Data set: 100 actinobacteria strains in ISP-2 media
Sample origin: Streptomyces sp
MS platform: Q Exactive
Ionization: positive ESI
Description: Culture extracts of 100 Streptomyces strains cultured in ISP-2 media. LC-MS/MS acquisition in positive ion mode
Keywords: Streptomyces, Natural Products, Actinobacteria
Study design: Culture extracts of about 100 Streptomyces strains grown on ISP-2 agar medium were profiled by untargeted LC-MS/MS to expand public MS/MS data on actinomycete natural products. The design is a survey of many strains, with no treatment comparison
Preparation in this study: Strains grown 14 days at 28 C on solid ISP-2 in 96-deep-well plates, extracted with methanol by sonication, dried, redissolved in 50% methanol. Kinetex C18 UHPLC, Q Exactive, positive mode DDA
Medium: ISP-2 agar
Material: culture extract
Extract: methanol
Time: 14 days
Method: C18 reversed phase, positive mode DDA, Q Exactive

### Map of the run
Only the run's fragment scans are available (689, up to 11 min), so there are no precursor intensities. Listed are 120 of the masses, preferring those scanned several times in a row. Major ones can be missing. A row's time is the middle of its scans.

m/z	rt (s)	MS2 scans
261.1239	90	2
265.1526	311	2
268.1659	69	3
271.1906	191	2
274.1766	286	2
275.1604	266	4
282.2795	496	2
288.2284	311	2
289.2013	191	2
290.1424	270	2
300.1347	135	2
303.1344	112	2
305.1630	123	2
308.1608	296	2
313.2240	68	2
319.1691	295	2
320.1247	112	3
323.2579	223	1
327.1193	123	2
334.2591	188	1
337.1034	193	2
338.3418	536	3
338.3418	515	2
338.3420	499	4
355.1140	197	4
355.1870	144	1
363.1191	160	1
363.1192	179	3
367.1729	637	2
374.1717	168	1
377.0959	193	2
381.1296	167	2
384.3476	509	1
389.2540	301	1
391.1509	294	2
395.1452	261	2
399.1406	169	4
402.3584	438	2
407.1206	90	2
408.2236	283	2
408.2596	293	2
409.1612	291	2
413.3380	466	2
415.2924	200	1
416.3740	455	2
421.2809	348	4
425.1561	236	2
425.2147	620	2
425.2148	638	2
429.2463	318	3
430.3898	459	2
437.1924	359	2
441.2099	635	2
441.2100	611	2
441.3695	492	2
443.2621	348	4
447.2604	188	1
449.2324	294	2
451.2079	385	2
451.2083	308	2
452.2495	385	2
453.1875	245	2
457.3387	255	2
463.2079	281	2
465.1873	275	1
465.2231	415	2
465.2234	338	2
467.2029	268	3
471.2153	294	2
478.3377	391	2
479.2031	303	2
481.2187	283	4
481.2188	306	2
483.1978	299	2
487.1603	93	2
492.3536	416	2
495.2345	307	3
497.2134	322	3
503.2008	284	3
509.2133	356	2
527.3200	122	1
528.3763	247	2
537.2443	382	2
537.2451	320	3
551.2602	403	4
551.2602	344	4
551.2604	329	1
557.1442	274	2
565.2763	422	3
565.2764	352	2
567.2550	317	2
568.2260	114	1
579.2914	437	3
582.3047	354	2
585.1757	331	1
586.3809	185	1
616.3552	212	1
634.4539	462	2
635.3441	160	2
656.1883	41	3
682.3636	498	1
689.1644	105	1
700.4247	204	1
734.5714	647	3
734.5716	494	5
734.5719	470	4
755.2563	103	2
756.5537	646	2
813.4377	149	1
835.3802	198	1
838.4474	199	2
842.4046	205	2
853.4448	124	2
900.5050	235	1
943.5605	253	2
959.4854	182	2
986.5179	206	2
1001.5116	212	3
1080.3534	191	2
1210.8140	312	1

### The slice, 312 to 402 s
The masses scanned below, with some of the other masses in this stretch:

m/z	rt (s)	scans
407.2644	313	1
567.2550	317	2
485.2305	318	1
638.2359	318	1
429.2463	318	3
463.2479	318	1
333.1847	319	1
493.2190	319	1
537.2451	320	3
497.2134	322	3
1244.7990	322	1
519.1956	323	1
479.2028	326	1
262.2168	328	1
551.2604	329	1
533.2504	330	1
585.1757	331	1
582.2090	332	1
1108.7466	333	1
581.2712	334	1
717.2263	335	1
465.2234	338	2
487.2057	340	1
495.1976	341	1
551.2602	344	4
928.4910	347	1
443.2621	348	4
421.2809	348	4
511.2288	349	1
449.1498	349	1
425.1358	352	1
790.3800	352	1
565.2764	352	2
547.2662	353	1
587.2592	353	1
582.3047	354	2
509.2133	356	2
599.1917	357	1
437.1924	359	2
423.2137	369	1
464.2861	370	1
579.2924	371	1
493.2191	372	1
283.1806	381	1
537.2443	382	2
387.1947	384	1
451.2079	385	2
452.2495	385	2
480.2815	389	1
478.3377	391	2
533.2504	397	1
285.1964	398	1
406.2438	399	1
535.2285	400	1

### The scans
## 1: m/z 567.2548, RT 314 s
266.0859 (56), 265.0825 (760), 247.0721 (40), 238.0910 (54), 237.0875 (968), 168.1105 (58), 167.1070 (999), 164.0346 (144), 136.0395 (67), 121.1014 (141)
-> The ion is C27H39N2O11+.
Assigned peaks: 121.1014 C9H13+; 136.0395 C7H6NO2+; 164.0346 C8H6NO3+; 167.1070 C10H15O2+; 237.0875 C11H13N2O4+; 265.0825 C12H13N2O5+

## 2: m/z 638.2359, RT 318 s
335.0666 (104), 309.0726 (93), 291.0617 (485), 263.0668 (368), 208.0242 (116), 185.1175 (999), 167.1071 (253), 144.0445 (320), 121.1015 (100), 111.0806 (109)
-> By mass alone: 121.1015 C9H13+, 111.0806 C7H11O+. Formula: undetermined. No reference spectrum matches.

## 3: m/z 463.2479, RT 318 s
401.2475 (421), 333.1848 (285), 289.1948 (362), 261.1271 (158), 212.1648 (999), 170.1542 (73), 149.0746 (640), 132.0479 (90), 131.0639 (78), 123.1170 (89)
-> By mass alone: 170.1542 C10H20NO+, 123.1170 C9H15+. Formula candidates: C21H39N2O7S+ 0.38. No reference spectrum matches.

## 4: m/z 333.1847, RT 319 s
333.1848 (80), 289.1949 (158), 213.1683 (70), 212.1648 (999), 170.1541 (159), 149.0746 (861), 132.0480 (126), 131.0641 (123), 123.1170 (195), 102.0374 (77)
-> Mass differences fit CO2 to 289.1949. Formula candidates: C15H29N2O4S+ 0.88. If right, neutral C15H28N2O4S, [M+H]+. If C15H29N2O4S+: fragments: 289.1949 C14H29N2O2S+, 212.1648 C12H22NO2+, 170.1541 C10H20NO+, 149.0746 C5H13N2OS+, 132.0480 C5H10NOS+, 131.0641 C5H11N2S+, 123.1170 C9H15+, 102.0374 C4H8NS+. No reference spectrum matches.

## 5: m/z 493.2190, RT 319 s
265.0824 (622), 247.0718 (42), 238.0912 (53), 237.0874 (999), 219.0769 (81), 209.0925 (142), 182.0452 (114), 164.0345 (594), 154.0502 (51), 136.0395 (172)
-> The ion is C24H33N2O9+. Class: Benzene and substituted derivatives.
Assigned peaks: 136.0395 C7H6NO2+; 154.0502 C7H8NO3+; 164.0345 C8H6NO3+; 182.0452 C8H8NO4+; 209.0925 C10H13N2O3+; 219.0769 C11H11N2O3+; 237.0874 C11H13N2O4+; 247.0718 C12H11N2O4+; 265.0824 C12H13N2O5+

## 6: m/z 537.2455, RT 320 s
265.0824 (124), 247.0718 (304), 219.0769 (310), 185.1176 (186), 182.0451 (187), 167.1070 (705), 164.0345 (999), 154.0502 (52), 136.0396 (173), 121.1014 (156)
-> The ion is C26H37N2O10+. Class: Benzene and substituted derivatives.
Assigned peaks: 121.1014 C9H13+; 136.0396 C7H6NO2+; 154.0502 C7H8NO3+; 164.0345 C8H6NO3+; 167.1070 C10H15O2+; 182.0451 C8H8NO4+; 185.1176 C10H17O3+; 219.0769 C11H11N2O3+; 247.0718 C12H11N2O4+; 265.0824 C12H13N2O5+

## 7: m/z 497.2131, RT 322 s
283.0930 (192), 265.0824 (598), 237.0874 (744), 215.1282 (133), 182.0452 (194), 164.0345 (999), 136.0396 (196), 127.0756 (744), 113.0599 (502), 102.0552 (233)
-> Likely formula C23H32N2O10 ([M+H]+, ion C23H33N2O10+). Class: Benzene and substituted derivatives.
Assigned peaks: 102.0552 C4H8NO2+; 113.0599 C6H9O2+; 127.0756 C7H11O2+; 136.0396 C7H6NO2+; 164.0345 C8H6NO3+; 182.0452 C8H8NO4+; 215.1282 C11H19O4+; 237.0874 C11H13N2O4+; 265.0824 C12H13N2O5+; 283.0930 C12H15N2O6+

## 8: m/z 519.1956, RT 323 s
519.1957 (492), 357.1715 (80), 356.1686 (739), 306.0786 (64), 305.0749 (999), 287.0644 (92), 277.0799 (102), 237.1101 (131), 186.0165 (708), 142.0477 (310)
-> Comes out with scan 7, and the two masses fit one molecule, C23H32N2O10, as [M+H]+ there and [M+Na]+ here. So this ion is probably C23H32N2NaO10+.
Assigned peaks: 142.0477 C4H9NNaO3+; 186.0165 C8H5NNaO3+; 237.1101 C11H18NaO4+; 277.0799 C11H14N2NaO5+; 287.0644 C12H12N2NaO5+; 305.0749 C12H14N2NaO6+; 519.1957 C23H32N2NaO10+ (precursor)

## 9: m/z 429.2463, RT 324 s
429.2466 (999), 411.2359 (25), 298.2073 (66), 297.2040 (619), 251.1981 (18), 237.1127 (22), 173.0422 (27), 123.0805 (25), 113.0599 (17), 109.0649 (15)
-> Likely formula C20H38O8 ([M+Na]+, ion C20H38NaO8+).
Assigned peaks: 173.0422 C5H10NaO5+; 297.2040 C15H30NaO4+; 411.2359 C20H36NaO7+ loss of H2O; 429.2466 C20H38NaO8+ (precursor)

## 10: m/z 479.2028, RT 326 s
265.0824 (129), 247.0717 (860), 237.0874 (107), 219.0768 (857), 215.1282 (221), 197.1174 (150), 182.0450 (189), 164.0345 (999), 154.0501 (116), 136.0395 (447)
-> Appears at about the same time as scan 7, and the two masses fit one molecule, C23H32N2O10, as [M+H]+ there and [M+H-H2O]+ here. That would make the ion C23H31N2O9+.
Assigned peaks: 136.0395 C7H6NO2+; 154.0501 C7H8NO3+; 164.0345 C8H6NO3+; 182.0450 C8H8NO4+; 197.1174 C11H17O3+; 215.1282 C11H19O4+; 219.0768 C11H11N2O3+; 237.0874 C11H13N2O4+; 247.0717 C12H11N2O4+; 265.0824 C12H13N2O5+

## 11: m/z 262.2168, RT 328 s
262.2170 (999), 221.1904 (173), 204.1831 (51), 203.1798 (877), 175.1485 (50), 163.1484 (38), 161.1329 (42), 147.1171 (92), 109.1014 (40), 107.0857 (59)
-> The ion is C17H28NO+.
Assigned peaks: 107.0857 C8H11+; 109.1014 C8H13+; 147.1171 C11H15+; 161.1329 C12H17+; 163.1484 C12H19+ loss of C5H9NO; 175.1485 C13H19+ loss of C4H9NO; 203.1798 C15H23+ loss of C2H5NO; 221.1904 C15H25O+ loss of C2H3N; 262.2170 C17H28NO+ (precursor)

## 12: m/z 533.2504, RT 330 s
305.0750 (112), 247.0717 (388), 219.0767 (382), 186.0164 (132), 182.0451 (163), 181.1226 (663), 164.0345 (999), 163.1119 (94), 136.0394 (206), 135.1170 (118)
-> Best ion formula, uncertain: C27H37N2O9+.
Assigned peaks: 135.1170 C10H15+; 136.0394 C7H6NO2+; 163.1119 C11H15O+; 164.0345 C8H6NO3+; 181.1226 C11H17O2+; 182.0451 C8H8NO4+; 186.0164 C7H6O6+•; 219.0767 C11H11N2O3+; 247.0717 C12H11N2O4+; 305.0750 C11H15NO9+•

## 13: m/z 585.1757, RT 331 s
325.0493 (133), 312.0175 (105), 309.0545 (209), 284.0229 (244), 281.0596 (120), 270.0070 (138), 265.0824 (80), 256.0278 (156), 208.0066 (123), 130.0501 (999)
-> By mass alone: 130.0501 C5H8NO3+. Formula: undetermined. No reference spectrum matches.

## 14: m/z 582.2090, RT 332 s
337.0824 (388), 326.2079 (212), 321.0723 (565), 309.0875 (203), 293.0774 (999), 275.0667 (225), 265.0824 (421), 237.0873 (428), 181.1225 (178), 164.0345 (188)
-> Best ion formula, uncertain: C29H32N3O10+.
Assigned peaks: 164.0345 C8H6NO3+; 181.1225 C11H17O2+; 237.0873 C11H13N2O4+; 265.0824 C12H13N2O5+; 275.0667 C13H11N2O5+; 293.0774 C13H13N2O6+; 309.0875 C17H13N2O4+; 321.0723 C14H13N2O7+; 337.0824 C18H13N2O5+

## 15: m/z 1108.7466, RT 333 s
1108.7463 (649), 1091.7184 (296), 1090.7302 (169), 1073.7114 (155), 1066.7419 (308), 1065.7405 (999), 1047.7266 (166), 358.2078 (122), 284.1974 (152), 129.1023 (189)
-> Mass differences fit NH3 to 1091.7184, H2O + NH3 to 1073.7114, HNCO to 1065.7405. By mass alone: 129.1023 C6H13N2O+. Formula: undetermined. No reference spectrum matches.

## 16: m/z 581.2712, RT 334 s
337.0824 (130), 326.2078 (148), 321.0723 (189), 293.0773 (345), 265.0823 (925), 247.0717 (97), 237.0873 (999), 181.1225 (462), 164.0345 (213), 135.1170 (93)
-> Likely formula C28H40N2O11 ([M+H]+, ion C28H41N2O11+).
Assigned peaks: 135.1170 C10H15+; 164.0345 C8H6NO3+; 181.1225 C11H17O2+; 237.0873 C11H13N2O4+; 247.0717 C12H11N2O4+; 265.0823 C12H13N2O5+; 293.0773 C13H13N2O6+; 321.0723 C14H13N2O7+; 326.2078 C18H30O5+•

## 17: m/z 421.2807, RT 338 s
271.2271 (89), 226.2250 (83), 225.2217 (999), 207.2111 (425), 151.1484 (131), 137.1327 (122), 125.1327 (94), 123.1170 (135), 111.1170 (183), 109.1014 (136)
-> Likely formula C21H40O8 ([M+H]+, ion C21H41O8+). Class: Fatty Acyls. Another ion of the same compound would help confirm this.
Assigned peaks: 109.1014 C8H13+; 111.1170 C8H15+; 123.1170 C9H15+; 125.1327 C9H17+; 137.1327 C10H17+; 151.1484 C11H19+; 207.2111 C15H27+; 225.2217 C15H29O+; 271.2271 C16H31O3+

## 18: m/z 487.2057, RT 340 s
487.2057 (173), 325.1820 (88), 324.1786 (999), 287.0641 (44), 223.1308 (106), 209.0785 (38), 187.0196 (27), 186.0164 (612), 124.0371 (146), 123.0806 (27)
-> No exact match. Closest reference: 2-ethyl-4-[(Z)-2-[(3-formamido-2-hydroxybenzoyl)amino]but-2-enoyl]oxy-3-(2-methylbutanoyloxy)pentanoic acid, CCC(=NC(=O)c1cccc(NC=O)c1O)C(=O)OC(C)C(OC(=O)C(C)CC)C(CC)C(=O)O ([M+Na]+ 515.2000), shifted by -27.9949 (-CO). (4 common, 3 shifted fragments) That gives C23H32N2O8 ([M+Na]+). The formula is firmer than the structure.
Assigned peaks: 124.0371 C4H7NNaO2+; 186.0164 C8H5NNaO3+; 223.1308 C11H20NaO3+; 287.0641 C12H12N2NaO5+; 324.1786 C15H27NNaO5+; 487.2057 C23H32N2NaO8+ (precursor)

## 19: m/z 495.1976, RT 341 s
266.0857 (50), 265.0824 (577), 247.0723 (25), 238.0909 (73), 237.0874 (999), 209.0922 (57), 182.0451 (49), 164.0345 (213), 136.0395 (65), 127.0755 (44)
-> The ion is C23H31N2O10+. Class: Benzene and substituted derivatives.
Assigned peaks: 127.0755 C7H11O2+; 136.0395 C7H6NO2+; 164.0345 C8H6NO3+; 182.0451 C8H8NO4+; 209.0922 C10H13N2O3+; 237.0874 C11H13N2O4+; 265.0824 C12H13N2O5+

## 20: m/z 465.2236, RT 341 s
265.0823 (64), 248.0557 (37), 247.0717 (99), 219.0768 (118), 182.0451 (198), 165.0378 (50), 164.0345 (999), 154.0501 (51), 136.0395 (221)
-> Appears at about the same time as scan 18, and the two masses fit one molecule, C23H32N2O8, as [M+Na]+ there and [M+H]+ here. That would make the ion C23H33N2O8+.
Assigned peaks: 136.0395 C7H6NO2+; 154.0501 C7H8NO3+; 164.0345 C8H6NO3+; 182.0451 C8H8NO4+; 219.0768 C11H11N2O3+; 247.0717 C12H11N2O4+; 265.0823 C12H13N2O5+
Ranked candidates for C23H32N2O8 [M+H]+: Kitamycin B, CC(C)CCCC1C(=O)OC(C)C(NC(=O)c2cccc(NC=O)c2O)C(=O)OC(C)C1O (5%); Kitamycin A, CCCCCCC1C(=O)OC(C)C(NC(=O)c2cccc(NC=O)c2O)C(=O)OC(C)C1O (5%); none of these (90%)

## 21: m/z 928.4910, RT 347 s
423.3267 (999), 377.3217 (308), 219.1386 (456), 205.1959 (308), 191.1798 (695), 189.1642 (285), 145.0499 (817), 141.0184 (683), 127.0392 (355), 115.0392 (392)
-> Likely formula C46H70O18 ([M+NH4]+, ion C46H74NO18+).
Assigned peaks: 115.0392 C5H7O3+; 127.0392 C6H7O3+; 141.0184 C6H5O4+; 145.0499 C6H9O4+; 189.1642 C14H21+; 191.1798 C14H23+; 205.1959 C15H25+; 219.1386 C14H19O2+; 377.3217 C28H41+; 423.3267 C29H43O2+

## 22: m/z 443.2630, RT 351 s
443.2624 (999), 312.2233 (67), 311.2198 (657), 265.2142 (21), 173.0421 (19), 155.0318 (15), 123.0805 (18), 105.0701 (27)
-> This mass peaks at the same time as that of scan 17, and the two masses fit one molecule, C21H40O8, as [M+H]+ there and [M+Na]+ here. So this ion is probably C21H40NaO8+.
Assigned peaks: 105.0701 C8H9+; 311.2198 C16H32NaO4+; 443.2624 C21H40NaO8+ (precursor)

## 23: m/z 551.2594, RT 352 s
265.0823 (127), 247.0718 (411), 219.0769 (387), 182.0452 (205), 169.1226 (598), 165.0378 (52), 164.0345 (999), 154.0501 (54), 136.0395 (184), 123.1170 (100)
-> The ion is C27H39N2O10+. Class: Benzene and substituted derivatives.
Assigned peaks: 123.1170 C9H15+; 136.0395 C7H6NO2+; 154.0501 C7H8NO3+; 164.0345 C8H6NO3+; 169.1226 C10H17O2+; 182.0452 C8H8NO4+; 219.0769 C11H11N2O3+; 247.0718 C12H11N2O4+; 265.0823 C12H13N2O5+

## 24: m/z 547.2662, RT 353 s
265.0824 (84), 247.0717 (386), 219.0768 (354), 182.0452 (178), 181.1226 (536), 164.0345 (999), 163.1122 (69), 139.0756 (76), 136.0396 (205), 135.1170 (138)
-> Best ion formula, uncertain: C28H39N2O9+. Class: Benzene and substituted derivatives.
Assigned peaks: 135.1170 C10H15+; 136.0396 C7H6NO2+; 139.0756 C8H11O2+; 163.1122 C11H15O+; 164.0345 C8H6NO3+; 181.1226 C11H17O2+; 182.0452 C8H8NO4+; 219.0768 C11H11N2O3+; 247.0717 C12H11N2O4+; 265.0824 C12H13N2O5+

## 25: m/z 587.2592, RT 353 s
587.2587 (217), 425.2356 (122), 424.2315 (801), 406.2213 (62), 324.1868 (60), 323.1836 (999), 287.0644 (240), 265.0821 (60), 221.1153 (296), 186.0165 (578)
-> Likely formula C28H40N2O10 ([M+Na]+, ion C28H40N2NaO10+).
Assigned peaks: 186.0165 C8H5NNaO3+; 221.1153 C11H18NaO3+; 287.0644 C12H12N2NaO5+; 587.2587 C28H40N2NaO10+ (precursor)

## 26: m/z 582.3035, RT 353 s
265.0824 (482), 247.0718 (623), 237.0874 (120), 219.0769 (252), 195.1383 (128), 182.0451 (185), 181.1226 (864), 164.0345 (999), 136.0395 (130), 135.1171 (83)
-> Appears at about the same time as scan 25, and the two masses fit one molecule, C28H40N2O10, as [M+Na]+ there and [M+NH4]+ here. That would make the ion C28H44N3O10+.
Assigned peaks: 135.1171 C10H15+; 136.0395 C7H6NO2+; 164.0345 C8H6NO3+; 181.1226 C11H17O2+; 182.0451 C8H8NO4+; 195.1383 C12H19O2+; 219.0769 C11H11N2O3+; 237.0874 C11H13N2O4+; 247.0718 C12H11N2O4+; 265.0824 C12H13N2O5+

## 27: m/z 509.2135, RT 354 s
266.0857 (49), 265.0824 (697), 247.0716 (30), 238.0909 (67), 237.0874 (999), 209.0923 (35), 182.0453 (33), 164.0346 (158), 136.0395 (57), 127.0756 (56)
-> The ion is C24H33N2O10+. Class: Benzene and substituted derivatives.
Assigned peaks: 127.0756 C7H11O2+; 136.0395 C7H6NO2+; 164.0346 C8H6NO3+; 237.0874 C11H13N2O4+; 265.0824 C12H13N2O5+

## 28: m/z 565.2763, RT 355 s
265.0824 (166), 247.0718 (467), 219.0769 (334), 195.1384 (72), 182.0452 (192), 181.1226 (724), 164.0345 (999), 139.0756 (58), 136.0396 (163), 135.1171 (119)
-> Appears at about the same time as scan 25, and together they fit one molecule, C28H40N2O10, as [M+Na]+ there and [M+H]+ here. That would make the ion C28H41N2O10+.
Assigned peaks: 135.1171 C10H15+; 136.0396 C7H6NO2+; 139.0756 C8H11O2+; 164.0345 C8H6NO3+; 181.1226 C11H17O2+; 182.0452 C8H8NO4+; 195.1384 C12H19O2+; 219.0769 C11H11N2O3+; 247.0718 C12H11N2O4+; 265.0824 C12H13N2O5+

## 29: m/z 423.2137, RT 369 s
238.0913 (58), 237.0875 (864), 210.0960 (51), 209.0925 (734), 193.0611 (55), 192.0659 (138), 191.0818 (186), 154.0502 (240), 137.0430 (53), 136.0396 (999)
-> Likely formula C21H30N2O7 ([M+H]+, ion C21H31N2O7+). Class: Carboxylic acids and derivatives.
Assigned peaks: 136.0396 C7H6NO2+; 154.0502 C7H8NO3+; 191.0818 C10H11N2O2+; 192.0659 C10H10NO3+; 193.0611 C9H9N2O3+; 209.0925 C10H13N2O3+; 237.0875 C11H13N2O4+

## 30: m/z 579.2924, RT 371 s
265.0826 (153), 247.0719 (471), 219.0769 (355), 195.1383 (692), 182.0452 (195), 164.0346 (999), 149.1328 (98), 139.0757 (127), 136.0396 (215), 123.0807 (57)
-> Best ion formula, uncertain: C29H43N2O10+.
Assigned peaks: 123.0807 C8H11O+; 136.0396 C7H6NO2+; 139.0757 C8H11O2+; 149.1328 C11H17+; 164.0346 C8H6NO3+; 182.0452 C8H8NO4+; 195.1383 C12H19O2+; 219.0769 C11H11N2O3+; 247.0719 C12H11N2O4+; 265.0826 C12H13N2O5+

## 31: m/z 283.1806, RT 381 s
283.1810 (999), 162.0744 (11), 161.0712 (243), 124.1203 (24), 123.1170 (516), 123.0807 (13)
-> Likely formula C18H22N2O ([M+H]+, ion C18H23N2O+).
Assigned peaks: 123.1170 C9H15+; 161.0712 C9H9N2O+; 283.1810 C18H23N2O+ (precursor)

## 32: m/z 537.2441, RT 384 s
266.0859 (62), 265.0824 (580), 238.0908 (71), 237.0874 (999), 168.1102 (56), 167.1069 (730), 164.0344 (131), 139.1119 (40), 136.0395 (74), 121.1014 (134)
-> Likely formula C26H36N2O10 ([M+H]+, ion C26H37N2O10+). Class: Benzene and substituted derivatives.
Assigned peaks: 121.1014 C9H13+; 136.0395 C7H6NO2+; 139.1119 C9H15O+; 164.0344 C8H6NO3+; 167.1069 C10H15O2+; 237.0874 C11H13N2O4+; 265.0824 C12H13N2O5+

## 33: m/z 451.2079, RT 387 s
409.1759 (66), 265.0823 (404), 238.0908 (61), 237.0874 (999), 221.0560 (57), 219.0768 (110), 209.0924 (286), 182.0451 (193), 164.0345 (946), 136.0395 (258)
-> Likely formula C22H30N2O8 ([M+H]+, ion C22H31N2O8+). Class: Benzene and substituted derivatives.
Assigned peaks: 136.0395 C7H6NO2+; 164.0345 C8H6NO3+; 182.0451 C8H8NO4+; 209.0924 C10H13N2O3+; 219.0768 C11H11N2O3+; 221.0560 C10H9N2O4+; 237.0874 C11H13N2O4+; 265.0823 C12H13N2O5+
Ranked candidates for C22H30N2O8 [M+H]+: Urauchimycin A, CCC(C)CC1C(=O)OC(C)C(NC(=O)c2cccc(NC=O)c2O)C(=O)OC(C)C1O (16%); Urauchimycin B, CC(C)CCC1C(=O)OC(C)C(NC(=O)c2cccc(NC=O)c2O)C(=O)OC(C)C1O (11%); Kitamycin C, CCCCCC1C(=O)OC(C)C(NC(=O)c2cccc(NC=O)c2O)C(=O)OC(C)C1O (7%); none of these (66%)

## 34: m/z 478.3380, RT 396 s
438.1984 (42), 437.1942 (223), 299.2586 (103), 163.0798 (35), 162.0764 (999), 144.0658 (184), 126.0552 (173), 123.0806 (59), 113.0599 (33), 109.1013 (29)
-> Best ion formula, uncertain: C24H48NO8+.
Assigned peaks: 123.0806 C8H11O+; 162.0764 C6H12NO4+; 299.2586 C18H35O3+

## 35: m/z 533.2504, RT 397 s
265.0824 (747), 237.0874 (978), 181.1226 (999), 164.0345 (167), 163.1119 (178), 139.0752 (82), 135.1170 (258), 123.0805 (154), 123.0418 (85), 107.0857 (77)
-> The ion is C27H37N2O9+. Class: Benzene and substituted derivatives.
Assigned peaks: 107.0857 C8H11+; 123.0805 C8H11O+; 135.1170 C10H15+; 139.0752 C8H11O2+; 163.1119 C11H15O+; 164.0345 C8H6NO3+; 181.1226 C11H17O2+; 237.0874 C11H13N2O4+; 265.0824 C12H13N2O5+

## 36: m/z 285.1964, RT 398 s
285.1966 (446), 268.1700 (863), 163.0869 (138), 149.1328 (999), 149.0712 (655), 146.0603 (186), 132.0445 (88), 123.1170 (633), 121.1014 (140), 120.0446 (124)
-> Likely formula C18H24N2O ([M+H]+, ion C18H25N2O+).
Assigned peaks: 120.0446 C7H6NO+; 121.1014 C9H13+; 123.1170 C9H15+; 132.0445 C8H6NO+; 146.0603 C9H8NO+; 149.0712 C8H9N2O+; 149.1328 C11H17+; 163.0869 C9H11N2O+; 268.1700 C18H22NO+ loss of NH3; 285.1966 C18H25N2O+ (precursor)

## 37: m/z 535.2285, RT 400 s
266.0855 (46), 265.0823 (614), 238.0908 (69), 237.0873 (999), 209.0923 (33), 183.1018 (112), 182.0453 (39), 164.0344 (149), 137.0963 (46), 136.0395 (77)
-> Formula candidates: C26H35N2O10+ 0.21. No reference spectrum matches.

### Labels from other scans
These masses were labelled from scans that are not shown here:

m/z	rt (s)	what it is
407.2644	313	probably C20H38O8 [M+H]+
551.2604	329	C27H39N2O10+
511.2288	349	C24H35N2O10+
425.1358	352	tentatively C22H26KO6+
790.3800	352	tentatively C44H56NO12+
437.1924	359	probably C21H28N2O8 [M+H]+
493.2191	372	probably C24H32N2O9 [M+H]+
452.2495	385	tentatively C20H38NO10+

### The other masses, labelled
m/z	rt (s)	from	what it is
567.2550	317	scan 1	C27H39N2O11+
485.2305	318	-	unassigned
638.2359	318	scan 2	unassigned
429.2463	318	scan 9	probably C20H38O8 [M+Na]+
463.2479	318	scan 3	unassigned
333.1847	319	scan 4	unassigned
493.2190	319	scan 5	C24H33N2O9+
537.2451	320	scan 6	C26H37N2O10+
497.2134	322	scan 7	probably C23H32N2O10 [M+H]+
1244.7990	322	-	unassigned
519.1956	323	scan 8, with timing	probably [M+Na]+ of the molecule that gives 497.2134 (C23H32N2O10)
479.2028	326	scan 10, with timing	probably [M+H-H2O]+ of the molecule that gives 497.2134 (C23H32N2O10)
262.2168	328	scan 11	C17H28NO+
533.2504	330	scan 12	tentatively C27H37N2O9+
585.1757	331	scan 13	unassigned
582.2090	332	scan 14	tentatively C29H32N3O10+
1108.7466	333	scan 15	unassigned
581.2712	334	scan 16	probably C28H40N2O11 [M+H]+
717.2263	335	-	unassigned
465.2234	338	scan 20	probably C23H32N2O8 [M+H]+
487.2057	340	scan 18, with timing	probably [M+Na]+ of the molecule that gives 465.2234 (C23H32N2O8)
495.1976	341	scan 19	C23H31N2O10+
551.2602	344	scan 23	C27H39N2O10+
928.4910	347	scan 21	probably C46H70O18 [M+NH4]+
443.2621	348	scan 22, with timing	probably [M+Na]+ of the molecule that gives 421.2809 (C21H40O8)
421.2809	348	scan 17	probably C21H40O8 [M+H]+
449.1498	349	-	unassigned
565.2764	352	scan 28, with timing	probably [M+H]+ of the molecule that gives 582.3047 (C28H40N2O10)
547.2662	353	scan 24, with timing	probably [M+H-H2O]+ of the molecule that gives 582.3047 (C28H40N2O10)
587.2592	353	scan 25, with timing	probably [M+Na]+ of the molecule that gives 582.3047 (C28H40N2O10)
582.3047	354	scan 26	probably C28H40N2O10 [M+NH4]+
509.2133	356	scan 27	C24H33N2O10+
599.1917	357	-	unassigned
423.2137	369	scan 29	probably C21H30N2O7 [M+H]+
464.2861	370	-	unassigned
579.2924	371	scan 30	tentatively C29H43N2O10+
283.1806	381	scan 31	probably C18H22N2O [M+H]+
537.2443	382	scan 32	probably C26H36N2O10 [M+H]+
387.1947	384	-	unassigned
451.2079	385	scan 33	probably C22H30N2O8 [M+H]+
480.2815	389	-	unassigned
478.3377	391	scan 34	tentatively C24H48NO8+
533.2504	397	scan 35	C27H37N2O9+
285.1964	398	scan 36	probably C18H24N2O [M+H]+
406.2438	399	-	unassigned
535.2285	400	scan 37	unassigned

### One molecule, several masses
- At 322 s, 3 masses probably come from one molecule, C23H32N2O10: 497.2134 [M+H]+, 519.1956 [M+Na]+ and 479.2028 [M+H-H2O]+.
- At 338 s, 2 masses probably come from one molecule, C23H32N2O8: 465.2234 [M+H]+ and 487.2057 [M+Na]+.
- At 348 s, 2 masses probably come from one molecule, C21H40O8: 421.2809 [M+H]+ and 443.2621 [M+Na]+.
- At 354 s, 4 masses probably come from one molecule, C28H40N2O10: 582.3047 [M+NH4]+, 565.2764 [M+H]+, 587.2592 [M+Na]+ and 547.2662 [M+H-H2O]+.